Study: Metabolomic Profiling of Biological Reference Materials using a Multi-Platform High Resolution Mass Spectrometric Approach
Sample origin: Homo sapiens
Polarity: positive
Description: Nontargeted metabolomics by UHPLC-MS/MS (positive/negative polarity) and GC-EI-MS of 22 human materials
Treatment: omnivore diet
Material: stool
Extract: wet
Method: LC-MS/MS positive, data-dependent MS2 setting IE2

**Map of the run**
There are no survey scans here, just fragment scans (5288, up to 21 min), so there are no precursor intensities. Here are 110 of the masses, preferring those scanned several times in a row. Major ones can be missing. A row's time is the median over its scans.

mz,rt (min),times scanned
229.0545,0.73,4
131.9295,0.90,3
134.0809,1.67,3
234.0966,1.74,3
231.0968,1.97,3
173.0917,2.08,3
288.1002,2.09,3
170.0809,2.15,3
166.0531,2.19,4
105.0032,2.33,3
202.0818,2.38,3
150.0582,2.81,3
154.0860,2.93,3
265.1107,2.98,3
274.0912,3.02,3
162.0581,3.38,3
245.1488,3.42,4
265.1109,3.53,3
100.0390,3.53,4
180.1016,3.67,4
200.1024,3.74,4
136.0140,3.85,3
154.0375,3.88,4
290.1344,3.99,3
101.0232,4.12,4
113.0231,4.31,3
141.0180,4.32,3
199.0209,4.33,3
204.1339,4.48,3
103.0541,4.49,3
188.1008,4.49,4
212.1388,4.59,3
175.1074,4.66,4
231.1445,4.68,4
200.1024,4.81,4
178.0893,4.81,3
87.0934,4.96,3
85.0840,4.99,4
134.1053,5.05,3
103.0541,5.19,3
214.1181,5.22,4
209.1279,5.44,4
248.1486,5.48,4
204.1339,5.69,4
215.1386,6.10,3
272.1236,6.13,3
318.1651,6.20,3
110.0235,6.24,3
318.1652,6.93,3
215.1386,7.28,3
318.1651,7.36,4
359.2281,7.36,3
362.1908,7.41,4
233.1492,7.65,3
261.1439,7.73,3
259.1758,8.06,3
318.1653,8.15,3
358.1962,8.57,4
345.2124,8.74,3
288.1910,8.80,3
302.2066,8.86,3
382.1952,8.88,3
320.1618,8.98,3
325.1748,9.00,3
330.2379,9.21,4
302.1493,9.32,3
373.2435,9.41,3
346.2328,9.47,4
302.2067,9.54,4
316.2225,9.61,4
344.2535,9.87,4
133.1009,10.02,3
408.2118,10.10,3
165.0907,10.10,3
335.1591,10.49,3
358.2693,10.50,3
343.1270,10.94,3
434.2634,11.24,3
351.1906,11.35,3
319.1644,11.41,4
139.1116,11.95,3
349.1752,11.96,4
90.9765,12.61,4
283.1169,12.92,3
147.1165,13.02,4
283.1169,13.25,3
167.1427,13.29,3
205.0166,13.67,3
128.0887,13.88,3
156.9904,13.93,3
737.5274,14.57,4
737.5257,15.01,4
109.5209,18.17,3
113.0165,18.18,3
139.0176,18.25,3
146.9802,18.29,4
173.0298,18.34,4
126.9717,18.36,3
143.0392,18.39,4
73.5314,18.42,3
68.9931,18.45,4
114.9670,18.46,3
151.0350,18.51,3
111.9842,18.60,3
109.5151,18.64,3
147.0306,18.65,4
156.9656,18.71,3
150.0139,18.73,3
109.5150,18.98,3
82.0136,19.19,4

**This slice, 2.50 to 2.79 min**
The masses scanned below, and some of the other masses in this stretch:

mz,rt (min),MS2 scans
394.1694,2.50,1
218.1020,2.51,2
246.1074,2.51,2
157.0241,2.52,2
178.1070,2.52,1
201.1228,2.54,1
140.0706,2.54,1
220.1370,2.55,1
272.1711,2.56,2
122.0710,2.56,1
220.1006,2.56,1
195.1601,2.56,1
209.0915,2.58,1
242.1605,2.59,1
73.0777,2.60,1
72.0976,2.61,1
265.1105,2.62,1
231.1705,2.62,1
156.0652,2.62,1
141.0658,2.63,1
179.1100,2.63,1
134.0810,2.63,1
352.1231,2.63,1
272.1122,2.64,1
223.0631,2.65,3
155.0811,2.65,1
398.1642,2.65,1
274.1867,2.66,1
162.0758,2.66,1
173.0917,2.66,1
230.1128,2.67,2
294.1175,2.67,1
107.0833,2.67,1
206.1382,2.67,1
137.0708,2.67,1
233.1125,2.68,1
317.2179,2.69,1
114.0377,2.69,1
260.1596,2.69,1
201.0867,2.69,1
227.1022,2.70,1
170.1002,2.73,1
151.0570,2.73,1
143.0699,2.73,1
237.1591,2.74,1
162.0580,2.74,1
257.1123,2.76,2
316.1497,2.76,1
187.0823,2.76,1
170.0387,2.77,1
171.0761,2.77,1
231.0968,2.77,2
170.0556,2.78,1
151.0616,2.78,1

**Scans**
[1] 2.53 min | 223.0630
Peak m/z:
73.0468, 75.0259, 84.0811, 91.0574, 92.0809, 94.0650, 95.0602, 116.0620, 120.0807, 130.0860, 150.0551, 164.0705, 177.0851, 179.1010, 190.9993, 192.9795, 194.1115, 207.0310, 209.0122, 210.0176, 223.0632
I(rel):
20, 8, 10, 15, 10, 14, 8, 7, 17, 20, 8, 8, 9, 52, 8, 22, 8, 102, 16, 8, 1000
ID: Reads as metal adduct ion. A better scan would help confirm this.

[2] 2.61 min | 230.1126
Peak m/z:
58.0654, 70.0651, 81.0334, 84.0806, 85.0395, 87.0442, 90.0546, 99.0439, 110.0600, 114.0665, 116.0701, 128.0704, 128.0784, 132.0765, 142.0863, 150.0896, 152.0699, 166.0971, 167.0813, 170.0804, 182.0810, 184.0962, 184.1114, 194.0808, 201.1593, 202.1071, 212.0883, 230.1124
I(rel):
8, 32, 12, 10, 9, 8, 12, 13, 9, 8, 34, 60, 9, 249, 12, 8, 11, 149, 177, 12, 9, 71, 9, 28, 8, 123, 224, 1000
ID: Tentative composition C9H16N3O4+. A better scan would help confirm this.
Peak assignments: m/z 230.1124 precursor | m/z 170.0804 C8H12NO3+ (loss of CH4N2O) | m/z 167.0813 C8H11N2O2+ (loss of CH5NO2) | m/z 166.0971 C8H12N3O+ (loss of CH2O2 + H2O) | m/z 152.0699 C8H10NO2+ (loss of CH6N2O2) | m/z 142.0863 C7H12NO2+ (loss of C2H4N2O2) | m/z 132.0765 C4H10N3O2+ (loss of C5H6O2) | m/z 128.0704 C6H10NO2+ | m/z 116.0701 C5H10NO2+ | m/z 99.0439 C5H7O2+ | m/z 90.0546 C3H8NO2+ | m/z 84.0806 C5H10N+ | m/z 81.0334 C5H5O+ | m/z 70.0651 C4H8N+

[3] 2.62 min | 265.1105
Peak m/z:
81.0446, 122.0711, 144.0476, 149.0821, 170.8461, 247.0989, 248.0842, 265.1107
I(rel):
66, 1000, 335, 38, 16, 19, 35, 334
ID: Tentative composition C12H17N4OS+.
Peak assignments: m/z 265.1107 precursor | m/z 144.0476 C6H10NOS+ | m/z 122.0711 C6H8N3+ | m/z 81.0446 C4H5N2+

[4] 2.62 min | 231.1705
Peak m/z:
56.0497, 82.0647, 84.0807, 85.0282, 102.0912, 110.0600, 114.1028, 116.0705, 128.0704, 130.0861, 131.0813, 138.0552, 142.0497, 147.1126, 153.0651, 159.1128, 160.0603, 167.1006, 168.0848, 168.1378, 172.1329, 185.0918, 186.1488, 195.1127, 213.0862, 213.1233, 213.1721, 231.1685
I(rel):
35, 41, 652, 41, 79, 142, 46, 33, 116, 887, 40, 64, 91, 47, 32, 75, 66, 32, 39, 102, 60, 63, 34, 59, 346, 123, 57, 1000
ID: Ion C11H23N2O3+, likely [M+H]+ of C11H22N2O3; structure open. Likely class: Carboxylic acids and derivatives.
Peak assignments: m/z 231.1685 precursor | m/z 172.1329 C9H18NO2+ (loss of C2H5NO) | m/z 168.1378 C10H18NO+ (loss of CH5NO2) | m/z 159.1128 C7H15N2O2+ (loss of C4H8O) | m/z 147.1126 C6H15N2O2+ (loss of C5H8O) | m/z 131.0813 C5H11N2O2+ | m/z 130.0861 C6H12NO2+ | m/z 128.0704 C6H10NO2+ | m/z 110.0600 C6H8NO+ | m/z 102.0912 C5H12NO+ | m/z 85.0282 C4H5O2+ | m/z 84.0807 C5H10N+ | m/z 82.0647 C5H8N+

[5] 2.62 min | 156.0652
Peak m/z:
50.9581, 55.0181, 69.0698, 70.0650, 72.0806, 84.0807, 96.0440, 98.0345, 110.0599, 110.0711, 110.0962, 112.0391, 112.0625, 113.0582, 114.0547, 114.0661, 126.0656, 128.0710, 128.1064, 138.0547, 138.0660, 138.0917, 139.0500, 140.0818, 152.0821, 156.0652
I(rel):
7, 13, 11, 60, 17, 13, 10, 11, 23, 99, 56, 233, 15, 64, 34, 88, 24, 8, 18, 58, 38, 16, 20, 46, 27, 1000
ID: Ion C7H10NO3+, likely [M+H]+ of C7H9NO3; structure open.

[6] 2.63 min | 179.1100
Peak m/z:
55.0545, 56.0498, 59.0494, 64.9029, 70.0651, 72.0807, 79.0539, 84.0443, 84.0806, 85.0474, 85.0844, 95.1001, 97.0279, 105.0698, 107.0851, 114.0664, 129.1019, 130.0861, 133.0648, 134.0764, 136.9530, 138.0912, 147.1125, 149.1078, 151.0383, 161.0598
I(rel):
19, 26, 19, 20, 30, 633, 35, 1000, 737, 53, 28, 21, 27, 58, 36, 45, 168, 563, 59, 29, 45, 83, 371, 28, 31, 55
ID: Formula: undetermined. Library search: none.

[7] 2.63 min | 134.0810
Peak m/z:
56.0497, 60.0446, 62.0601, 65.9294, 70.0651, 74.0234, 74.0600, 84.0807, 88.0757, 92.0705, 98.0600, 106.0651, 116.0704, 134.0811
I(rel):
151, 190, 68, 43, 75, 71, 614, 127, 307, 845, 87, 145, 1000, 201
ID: Ion C5H12NO3+, likely [M+H]+ of C5H11NO3; structure open. Likely class: Carboxylic acids and derivatives.
Ranked candidates for C5H11NO3 [M+H]+: N-(1,1-dihydroxypropan-2-yl)acetamide, CC(=O)NC(C)C(O)O (0.35) | N-(2,3-dihydroxypropyl)acetamide, CC(=O)NCC(O)CO (0.04) | something else (0.61)
Peak assignments: m/z 134.0811 precursor | m/z 116.0704 C5H10NO2+ (loss of H2O) | m/z 98.0600 C5H8NO+ (loss of 2 H2O) | m/z 92.0705 C3H10NO2+ (loss of C2H2O) | m/z 88.0757 C4H10NO+ (loss of CH2O2) | m/z 74.0600 C3H8NO+ (loss of C2H4O2) | m/z 74.0234 C2H4NO2+ (loss of C3H8O) | m/z 70.0651 C4H8N+ (loss of CH2O2 + H2O) | m/z 62.0601 C2H8NO+ (loss of C3H4O2) | m/z 60.0446 C2H6NO+ (loss of C3H6O2) | m/z 56.0497 C3H6N+ (loss of C2H6O3)

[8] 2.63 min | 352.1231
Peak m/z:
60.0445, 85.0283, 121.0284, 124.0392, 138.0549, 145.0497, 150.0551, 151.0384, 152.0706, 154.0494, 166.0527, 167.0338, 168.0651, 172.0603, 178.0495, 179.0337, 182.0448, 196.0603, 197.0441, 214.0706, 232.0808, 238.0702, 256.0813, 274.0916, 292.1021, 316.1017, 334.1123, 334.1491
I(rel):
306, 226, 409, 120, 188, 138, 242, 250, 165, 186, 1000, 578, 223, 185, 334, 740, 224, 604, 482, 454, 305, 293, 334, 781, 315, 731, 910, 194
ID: Ion C13H22NO10+, likely [M+H]+ of C13H21NO10; structure open. Likely class: Organooxygen compounds.
Ranked candidates for C13H21NO10 [M+H]+: N-Acetyl-9-O-acetylneuraminic acid, CC(=O)NC1C(O)CC(O)(C(=O)O)OC1C(O)C(O)COC(C)=O (0.28) | CC(=O)NC1C(OC(C)=O)CC(O)(C(=O)O)OC1C(O)C(O)CO (0.12) | 7-O-Acetyl-N-acetylneuraminic acid, CC(=O)NC1C(O)CC(O)(C(=O)O)OC1C(OC(C)=O)C(O)CO (0.07) | CC(=O)NC1C(O)CC(OC(C)=O)(C(=O)O)OC1C(O)C(O)CO (0.04) | CC(=O)N(C(C)=O)C1C(O)CC(O)(C(=O)O)OC1C(O)C(O)CO (0.03) | something else (0.46)
Peak assignments: m/z 334.1123 C13H20NO9+ (loss of H2O) | m/z 316.1017 C13H18NO8+ (loss of 2 H2O) | m/z 292.1021 C11H18NO8+ (loss of C2H4O2) | m/z 274.0916 C11H16NO7+ (loss of C2H6O3) | m/z 256.0813 C11H14NO6+ | m/z 238.0702 C11H12NO5+ | m/z 232.0808 C9H14NO6+ | m/z 214.0706 C9H12NO5+ | m/z 182.0448 C8H8NO4+ | m/z 179.0337 C9H7O4+ | m/z 178.0495 C9H8NO3+ | m/z 172.0603 C7H10NO4+ | m/z 168.0651 C8H10NO3+ | m/z 167.0338 C8H7O4+ | m/z 154.0494 C7H8NO3+ | m/z 152.0706 C8H10NO2+ | m/z 151.0384 C8H7O3+ | m/z 150.0551 C8H8NO2+ | m/z 145.0497 C6H9O4+ | m/z 138.0549 C7H8NO2+ | m/z 124.0392 C6H6NO2+ | m/z 121.0284 C7H5O2+ | m/z 85.0283 C4H5O2+ | m/z 60.0445 C2H6NO+

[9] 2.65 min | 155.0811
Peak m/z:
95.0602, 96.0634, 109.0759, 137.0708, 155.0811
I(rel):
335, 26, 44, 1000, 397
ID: Ion C7H11N2O2+, likely [M+H]+ of C7H10N2O2; structure open.
Peak assignments: m/z 155.0811 precursor | m/z 137.0708 C7H9N2O+ (loss of H2O) | m/z 109.0759 C6H9N2+ (loss of CH2O2) | m/z 95.0602 C5H7N2+ (loss of C2H4O2)

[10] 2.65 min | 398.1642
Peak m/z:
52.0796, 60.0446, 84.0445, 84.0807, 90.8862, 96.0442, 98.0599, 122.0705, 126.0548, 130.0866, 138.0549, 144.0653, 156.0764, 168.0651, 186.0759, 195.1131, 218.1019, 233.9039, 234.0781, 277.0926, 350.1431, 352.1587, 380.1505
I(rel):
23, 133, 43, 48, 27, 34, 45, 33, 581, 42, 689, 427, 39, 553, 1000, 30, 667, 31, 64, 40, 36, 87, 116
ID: Ion C15H28NO11+, likely [M+H]+ of C15H27NO11; structure open.
Ranked candidates for C15H27NO11 [M+H]+: COC1OC(CO)C(O)C(OC2OC(CO)C(O)C(O)C2O)C1NC(C)=O (0.14) | COC1C(O)C(CO)OC(OC2C(CO)OC(O)C(O)C2O)C1NC(C)=O (0.03) | something else (0.83)
Peak assignments: m/z 352.1587 C14H26NO9+ (loss of CH2O2) | m/z 218.1019 C9H16NO5+ | m/z 186.0759 C8H12NO4+ | m/z 168.0651 C8H10NO3+ | m/z 144.0653 C6H10NO3+ | m/z 138.0549 C7H8NO2+ | m/z 130.0866 C6H12NO2+ | m/z 126.0548 C6H8NO2+ | m/z 98.0599 C5H8NO+ | m/z 84.0807 C5H10N+ | m/z 84.0445 C4H6NO+ | m/z 60.0446 C2H6NO+

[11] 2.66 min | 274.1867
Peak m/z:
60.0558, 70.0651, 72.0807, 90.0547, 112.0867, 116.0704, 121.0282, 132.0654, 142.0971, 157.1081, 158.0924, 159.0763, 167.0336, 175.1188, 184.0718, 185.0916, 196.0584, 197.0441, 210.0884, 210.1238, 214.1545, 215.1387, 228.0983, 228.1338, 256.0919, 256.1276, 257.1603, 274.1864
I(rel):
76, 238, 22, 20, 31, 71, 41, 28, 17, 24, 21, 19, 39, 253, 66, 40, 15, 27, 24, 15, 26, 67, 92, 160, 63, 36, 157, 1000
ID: Ion C11H24N5O3+, likely [M+H]+ of C11H23N5O3; structure open. Likely class: Carboxylic acids and derivatives.
Peak assignments: m/z 274.1864 precursor | m/z 257.1603 C11H21N4O3+ (loss of NH3) | m/z 228.1338 C10H18N3O3+ (loss of CH6N2) | m/z 215.1387 C10H19N2O3+ (loss of CH5N3) | m/z 214.1545 C10H20N3O2+ (loss of CH4N2O) | m/z 210.1238 C10H16N3O2+ | m/z 185.0916 C8H13N2O3+ (loss of C3H11N3) | m/z 175.1188 C6H15N4O2+ (loss of C5H9NO) | m/z 159.0763 C6H11N2O3+ | m/z 158.0924 C6H12N3O2+ | m/z 157.1081 C6H13N4O+ | m/z 142.0971 C6H12N3O+ | m/z 132.0654 C5H10NO3+ | m/z 121.0282 C7H5O2+ | m/z 116.0704 C5H10NO2+ | m/z 112.0867 C5H10N3+ | m/z 90.0547 C3H8NO2+ | m/z 72.0807 C4H10N+ | m/z 70.0651 C4H8N+

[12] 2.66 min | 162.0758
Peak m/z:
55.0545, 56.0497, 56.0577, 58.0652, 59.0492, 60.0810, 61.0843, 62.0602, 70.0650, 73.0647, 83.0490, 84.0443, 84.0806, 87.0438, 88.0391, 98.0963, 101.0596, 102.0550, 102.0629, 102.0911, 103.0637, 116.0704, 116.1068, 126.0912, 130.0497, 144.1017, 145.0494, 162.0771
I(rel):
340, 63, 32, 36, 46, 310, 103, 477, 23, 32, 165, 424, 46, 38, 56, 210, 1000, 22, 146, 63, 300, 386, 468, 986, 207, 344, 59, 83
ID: Ion C6H12NO4+, likely [M+H]+ of C6H11NO4; structure open.
Peak assignments: m/z 162.0771 precursor | m/z 145.0494 C6H9O4+ (loss of NH3) | m/z 130.0497 C5H8NO3+ (loss of CH4O) | m/z 116.0704 C5H10NO2+ (loss of CH2O2) | m/z 101.0596 C5H9O2+ (loss of CH3NO2) | m/z 88.0391 C3H6NO2+ (loss of C3H6O2) | m/z 84.0806 C5H10N+ (loss of CH2O4) | m/z 84.0443 C4H6NO+ (loss of C2H6O3) | m/z 83.0490 C5H7O+ (loss of CH5NO3) | m/z 62.0602 C2H8NO+ | m/z 60.0810 C3H10N+ | m/z 59.0492 C3H7O+ | m/z 56.0497 C3H6N+ | m/z 55.0545 C4H7+

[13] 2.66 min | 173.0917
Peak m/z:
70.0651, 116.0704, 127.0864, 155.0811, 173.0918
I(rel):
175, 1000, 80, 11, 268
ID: Glycyl-L-proline, NCC(=O)N1CCCC1C(=O)O or a close isomer (C7H12N2O3, [M+H]+). Likely class: Carboxylic acids and derivatives.
Peak assignments: m/z 173.0918 precursor | m/z 127.0864 C6H11N2O+ (loss of CH2O2) | m/z 116.0704 C5H10NO2+ (loss of C2H3NO) | m/z 70.0651 C4H8N+

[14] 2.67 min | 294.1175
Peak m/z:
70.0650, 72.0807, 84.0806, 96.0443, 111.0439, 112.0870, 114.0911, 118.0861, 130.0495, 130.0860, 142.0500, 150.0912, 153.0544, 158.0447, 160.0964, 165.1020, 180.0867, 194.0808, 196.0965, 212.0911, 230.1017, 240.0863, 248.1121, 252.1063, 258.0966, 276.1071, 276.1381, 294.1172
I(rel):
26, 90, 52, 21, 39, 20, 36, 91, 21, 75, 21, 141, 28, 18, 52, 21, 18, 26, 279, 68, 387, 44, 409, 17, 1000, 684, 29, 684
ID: Ion C11H20NO8+, likely [M+H]+ of C11H19NO8; structure open. Likely class: Carboxylic acids and derivatives.
Ranked candidates for C11H19NO8 [M+H]+: CC(C)C(NC(=O)C1OC(O)C(O)C(O)C1O)C(=O)O (in silico) (0.22) | something else (0.78)
Peak assignments: m/z 294.1172 precursor | m/z 276.1071 C11H18NO7+ (loss of H2O) | m/z 258.0966 C11H16NO6+ (loss of 2 H2O) | m/z 248.1121 C10H18NO6+ (loss of CH2O2) | m/z 240.0863 C11H14NO5+ (loss of 3 H2O) | m/z 230.1017 C10H16NO5+ (loss of CH2O2 + H2O) | m/z 212.0911 C10H14NO4+ | m/z 196.0965 C10H14NO3+ | m/z 160.0964 C7H14NO3+ | m/z 150.0912 C9H12NO+ | m/z 130.0860 C6H12NO2+ | m/z 118.0861 C5H12NO2+ | m/z 84.0806 C5H10N+ | m/z 72.0807 C4H10N+

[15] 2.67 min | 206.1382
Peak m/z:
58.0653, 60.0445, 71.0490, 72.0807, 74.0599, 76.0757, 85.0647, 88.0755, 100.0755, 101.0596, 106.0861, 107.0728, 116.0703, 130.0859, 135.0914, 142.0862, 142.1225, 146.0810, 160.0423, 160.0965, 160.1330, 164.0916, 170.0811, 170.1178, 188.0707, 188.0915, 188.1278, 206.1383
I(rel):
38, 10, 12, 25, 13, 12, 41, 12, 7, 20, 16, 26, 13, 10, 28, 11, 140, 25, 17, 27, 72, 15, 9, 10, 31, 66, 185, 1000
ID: Ion C9H20NO4+, likely [M+H]+ of C9H19NO4; structure open.
Peak assignments: m/z 206.1383 precursor | m/z 188.1278 C9H18NO3+ (loss of H2O) | m/z 170.1178 C9H16NO2+ (loss of 2 H2O) | m/z 164.0916 C6H14NO4+ (loss of C3H6) | m/z 160.1330 C8H18NO2+ (loss of CH2O2) | m/z 160.0965 C7H14NO3+ (loss of C2H6O) | m/z 146.0810 C6H12NO3+ (loss of C3H8O) | m/z 142.1225 C8H16NO+ (loss of CH2O2 + H2O) | m/z 142.0862 C7H12NO2+ | m/z 130.0859 C6H12NO2+ (loss of C3H8O2) | m/z 116.0703 C5H10NO2+ (loss of C4H10O2) | m/z 107.0728 C7H9N+• | m/z 106.0861 C4H12NO2+ | m/z 101.0596 C5H9O2+ | m/z 88.0755 C4H10NO+ | m/z 85.0647 C5H9O+ | m/z 76.0757 C3H10NO+ | m/z 74.0599 C3H8NO+ | m/z 72.0807 C4H10N+ | m/z 71.0490 C4H7O+ | m/z 60.0445 C2H6NO+ | m/z 58.0653 C3H8N+

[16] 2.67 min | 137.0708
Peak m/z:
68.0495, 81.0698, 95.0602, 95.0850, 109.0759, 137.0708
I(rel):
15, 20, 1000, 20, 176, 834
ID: Appears at about the same time as scan 9, and together they fit one molecule, C7H10N2O2, as [M+H]+ there and [M+H-H2O]+ here. So this ion is probably C7H9N2O+.
Peak assignments: m/z 137.0708 precursor | m/z 109.0759 C6H9N2+ (loss of CO) | m/z 95.0602 C5H7N2+ (loss of C2H2O)

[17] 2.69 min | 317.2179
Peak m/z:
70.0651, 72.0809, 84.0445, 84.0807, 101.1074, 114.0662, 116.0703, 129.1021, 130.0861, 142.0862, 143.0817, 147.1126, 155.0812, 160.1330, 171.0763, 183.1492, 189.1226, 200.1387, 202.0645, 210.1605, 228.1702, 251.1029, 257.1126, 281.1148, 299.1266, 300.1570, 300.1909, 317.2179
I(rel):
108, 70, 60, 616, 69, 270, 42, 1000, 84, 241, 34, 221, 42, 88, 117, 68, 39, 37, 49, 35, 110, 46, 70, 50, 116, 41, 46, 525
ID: Ion C14H29N4O4+, likely [M+H]+ of C14H28N4O4; structure open.
Ranked candidates for C14H28N4O4 [M+H]+: Lys-Val-Ala, CC(NC(=O)C(NC(=O)C(N)CCCCN)C(C)C)C(=O)O (0.06) | Lys-Ala-Val, CC(NC(=O)C(N)CCCCN)C(=O)NC(C(=O)O)C(C)C (0.04) | something else (0.90)
Peak assignments: m/z 317.2179 precursor | m/z 300.1909 C14H26N3O4+ (loss of NH3) | m/z 228.1702 C11H22N3O2+ (loss of C3H7NO2) | m/z 183.1492 C10H19N2O+ | m/z 171.0763 C7H11N2O3+ | m/z 160.1330 C8H18NO2+ | m/z 155.0812 C7H11N2O2+ | m/z 147.1126 C6H15N2O2+ | m/z 142.0862 C7H12NO2+ | m/z 130.0861 C6H12NO2+ | m/z 129.1021 C6H13N2O+ | m/z 114.0662 C4H8N3O+ | m/z 101.1074 C5H13N2+ | m/z 84.0807 C5H10N+ | m/z 84.0445 C4H6NO+ | m/z 72.0809 C4H10N+ | m/z 70.0651 C4H8N+

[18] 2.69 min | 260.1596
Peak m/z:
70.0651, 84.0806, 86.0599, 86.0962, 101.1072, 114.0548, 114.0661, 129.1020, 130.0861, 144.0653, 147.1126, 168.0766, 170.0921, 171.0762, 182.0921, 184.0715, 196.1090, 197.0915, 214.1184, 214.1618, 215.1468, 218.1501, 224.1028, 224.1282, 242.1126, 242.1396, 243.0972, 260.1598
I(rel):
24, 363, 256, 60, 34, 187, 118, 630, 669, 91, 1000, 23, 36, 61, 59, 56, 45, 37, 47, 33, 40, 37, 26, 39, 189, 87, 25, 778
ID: Ion C11H22N3O4+, likely [M+H]+ of C11H21N3O4; structure open. Likely class: Carboxylic acids and derivatives.
Ranked candidates for C11H21N3O4 [M+H]+: CC(=O)NC(C)C(=O)NC(CCCCN)C(=O)O (in silico) (0.16) | something else (0.84)
Peak assignments: m/z 260.1598 precursor | m/z 214.1184 C9H16N3O3+ (loss of C2H6O) | m/z 182.0921 C8H12N3O2+ | m/z 171.0762 C7H11N2O3+ (loss of C4H11NO) | m/z 147.1126 C6H15N2O2+ | m/z 144.0653 C6H10NO3+ | m/z 130.0861 C6H12NO2+ | m/z 129.1020 C6H13N2O+ | m/z 114.0661 C4H8N3O+ | m/z 114.0548 C5H8NO2+ | m/z 86.0962 C5H12N+ | m/z 86.0599 C4H8NO+ | m/z 84.0806 C5H10N+

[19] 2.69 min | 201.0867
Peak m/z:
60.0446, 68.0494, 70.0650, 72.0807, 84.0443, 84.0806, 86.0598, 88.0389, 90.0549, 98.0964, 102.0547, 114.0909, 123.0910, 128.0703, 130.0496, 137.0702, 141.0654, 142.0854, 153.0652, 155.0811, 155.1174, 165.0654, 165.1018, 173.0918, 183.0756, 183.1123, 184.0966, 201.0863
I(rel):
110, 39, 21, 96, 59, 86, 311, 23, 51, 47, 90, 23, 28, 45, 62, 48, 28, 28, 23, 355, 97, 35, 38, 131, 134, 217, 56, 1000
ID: The ion is C8H13N2O4+. Another ion of the same compound would help confirm this.
Peak assignments: m/z 201.0863 precursor | m/z 183.0756 C8H11N2O3+ (loss of H2O) | m/z 173.0918 C7H13N2O3+ (loss of CO) | m/z 165.0654 C8H9N2O2+ (loss of 2 H2O) | m/z 155.0811 C7H11N2O2+ (loss of CH2O2) | m/z 153.0652 C7H9N2O2+ (loss of CH4O2) | m/z 142.0854 C7H12NO2+ (loss of CHNO2) | m/z 141.0654 C6H9N2O2+ (loss of C2H4O2) | m/z 137.0702 C7H9N2O+ (loss of CH2O2 + H2O) | m/z 130.0496 C5H8NO3+ (loss of C3H5NO) | m/z 128.0703 C6H10NO2+ (loss of C2H3NO2) | m/z 123.0910 C7H11N2+ (loss of CH2O4) | m/z 114.0909 C6H12NO+ (loss of C2HNO3) | m/z 102.0547 C4H8NO2+ (loss of C4H5NO2) | m/z 98.0964 C6H12N+ | m/z 90.0549 C3H8NO2+ | m/z 88.0389 C3H6NO2+ | m/z 86.0598 C4H8NO+ | m/z 84.0806 C5H10N+ | m/z 84.0443 C4H6NO+ | m/z 72.0807 C4H10N+ | m/z 70.0650 C4H8N+ | m/z 68.0494 C4H6N+ | m/z 60.0446 C2H6NO+

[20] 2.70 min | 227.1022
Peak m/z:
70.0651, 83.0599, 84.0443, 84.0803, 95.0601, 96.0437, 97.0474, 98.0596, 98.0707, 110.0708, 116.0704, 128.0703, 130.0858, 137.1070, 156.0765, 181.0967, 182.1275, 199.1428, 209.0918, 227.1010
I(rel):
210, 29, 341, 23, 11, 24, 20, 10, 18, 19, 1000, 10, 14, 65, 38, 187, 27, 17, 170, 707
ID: Neutral formula C10H14N2O4 ([M+H]+); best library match PyroGlu-Pro, SMILES O=C1CCC(C(=O)N2CCCC2C(=O)O)N1. No standard was run, so an isomer is possible.
Peak assignments: m/z 227.1010 precursor | m/z 209.0918 C10H13N2O3+ (loss of H2O) | m/z 181.0967 C9H13N2O2+ (loss of CH2O2) | m/z 116.0704 C5H10NO2+ | m/z 84.0803 C5H10N+ | m/z 84.0443 C4H6NO+ | m/z 70.0651 C4H8N+ pyrrolinium (proline/pyrrolidine immonium)

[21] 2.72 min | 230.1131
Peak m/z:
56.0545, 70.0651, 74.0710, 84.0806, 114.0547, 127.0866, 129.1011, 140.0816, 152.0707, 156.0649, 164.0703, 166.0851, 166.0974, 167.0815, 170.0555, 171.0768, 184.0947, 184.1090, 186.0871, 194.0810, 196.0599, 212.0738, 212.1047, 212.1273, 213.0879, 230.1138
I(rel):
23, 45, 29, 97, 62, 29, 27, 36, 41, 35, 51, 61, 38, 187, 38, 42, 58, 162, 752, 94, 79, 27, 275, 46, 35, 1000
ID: The ion is C9H16N3O4+. Likely class: Carboxylic acids and derivatives.
Peak assignments: m/z 230.1138 precursor | m/z 186.0871 C7H12N3O3+ (loss of C2H4O) | m/z 171.0768 C7H11N2O3+ (loss of C2H5NO) | m/z 170.0555 C6H8N3O3+ (loss of C3H8O) | m/z 167.0815 C8H11N2O2+ (loss of CH5NO2) | m/z 166.0974 C8H12N3O+ (loss of CH2O2 + H2O) | m/z 156.0649 C7H10NO3+ (loss of C2H6N2O) | m/z 152.0707 C8H10NO2+ (loss of CH6N2O2) | m/z 140.0816 C6H10N3O+ (loss of C3H6O3) | m/z 114.0547 C5H8NO2+ | m/z 84.0806 C5H10N+ | m/z 70.0651 C4H8N+

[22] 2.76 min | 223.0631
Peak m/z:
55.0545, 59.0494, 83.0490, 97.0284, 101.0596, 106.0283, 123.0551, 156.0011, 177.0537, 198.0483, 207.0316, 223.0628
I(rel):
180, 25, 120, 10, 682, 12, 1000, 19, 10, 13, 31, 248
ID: Reads as siloxane background ion. A better scan would help confirm this.

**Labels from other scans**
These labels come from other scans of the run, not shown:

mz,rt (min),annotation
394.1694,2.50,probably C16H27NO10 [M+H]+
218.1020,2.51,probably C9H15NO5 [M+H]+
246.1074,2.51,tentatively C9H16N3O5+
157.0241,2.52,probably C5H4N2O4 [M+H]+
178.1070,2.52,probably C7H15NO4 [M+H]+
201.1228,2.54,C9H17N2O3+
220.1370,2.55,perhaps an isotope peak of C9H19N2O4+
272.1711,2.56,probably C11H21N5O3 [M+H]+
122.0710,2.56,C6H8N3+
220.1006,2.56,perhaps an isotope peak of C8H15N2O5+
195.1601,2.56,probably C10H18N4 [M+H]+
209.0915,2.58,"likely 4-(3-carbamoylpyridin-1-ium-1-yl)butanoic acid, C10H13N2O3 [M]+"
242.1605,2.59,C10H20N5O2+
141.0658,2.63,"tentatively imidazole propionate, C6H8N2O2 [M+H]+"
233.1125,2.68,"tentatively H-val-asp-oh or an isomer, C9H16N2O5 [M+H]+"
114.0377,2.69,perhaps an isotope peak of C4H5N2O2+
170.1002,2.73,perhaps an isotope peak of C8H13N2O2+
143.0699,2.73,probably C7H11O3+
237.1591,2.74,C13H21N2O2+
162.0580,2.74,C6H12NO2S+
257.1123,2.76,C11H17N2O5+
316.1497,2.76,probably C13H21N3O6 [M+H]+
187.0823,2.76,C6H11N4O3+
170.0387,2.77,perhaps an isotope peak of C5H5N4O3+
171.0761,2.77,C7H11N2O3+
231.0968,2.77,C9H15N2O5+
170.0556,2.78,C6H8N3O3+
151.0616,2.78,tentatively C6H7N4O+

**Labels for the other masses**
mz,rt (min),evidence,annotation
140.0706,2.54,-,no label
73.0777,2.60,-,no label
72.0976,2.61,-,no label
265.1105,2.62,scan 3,tentatively C12H17N4OS+
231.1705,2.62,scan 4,probably C11H22N2O3 [M+H]+
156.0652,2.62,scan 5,probably C7H9NO3 [M+H]+
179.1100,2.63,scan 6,no label
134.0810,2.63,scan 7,probably C5H11NO3 [M+H]+
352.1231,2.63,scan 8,probably C13H21NO10 [M+H]+
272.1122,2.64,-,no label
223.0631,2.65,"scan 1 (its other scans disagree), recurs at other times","probably a metal adduct ion (perhaps background, or a peak's tail)"
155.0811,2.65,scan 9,probably C7H10N2O2 [M+H]+
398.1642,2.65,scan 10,probably C15H27NO11 [M+H]+
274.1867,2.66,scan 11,probably C11H23N5O3 [M+H]+
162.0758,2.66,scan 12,probably C6H11NO4 [M+H]+
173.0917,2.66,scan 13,"Glycyl-L-proline or an isomer, C7H12N2O3 [M+H]+"
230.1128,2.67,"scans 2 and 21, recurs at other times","tentatively C9H16N3O4+ (perhaps background, or a peak's tail)"
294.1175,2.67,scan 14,probably C11H19NO8 [M+H]+
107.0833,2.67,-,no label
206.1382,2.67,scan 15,probably C9H19NO4 [M+H]+
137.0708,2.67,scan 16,C7H9N2O+
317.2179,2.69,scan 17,probably C14H28N4O4 [M+H]+
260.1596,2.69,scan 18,probably C11H21N3O4 [M+H]+
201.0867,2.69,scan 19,probably C8H13N2O4+
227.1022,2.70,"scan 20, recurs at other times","putatively PyroGlu-Pro, C10H14N2O4 [M+H]+ (perhaps background, or a peak's tail)"
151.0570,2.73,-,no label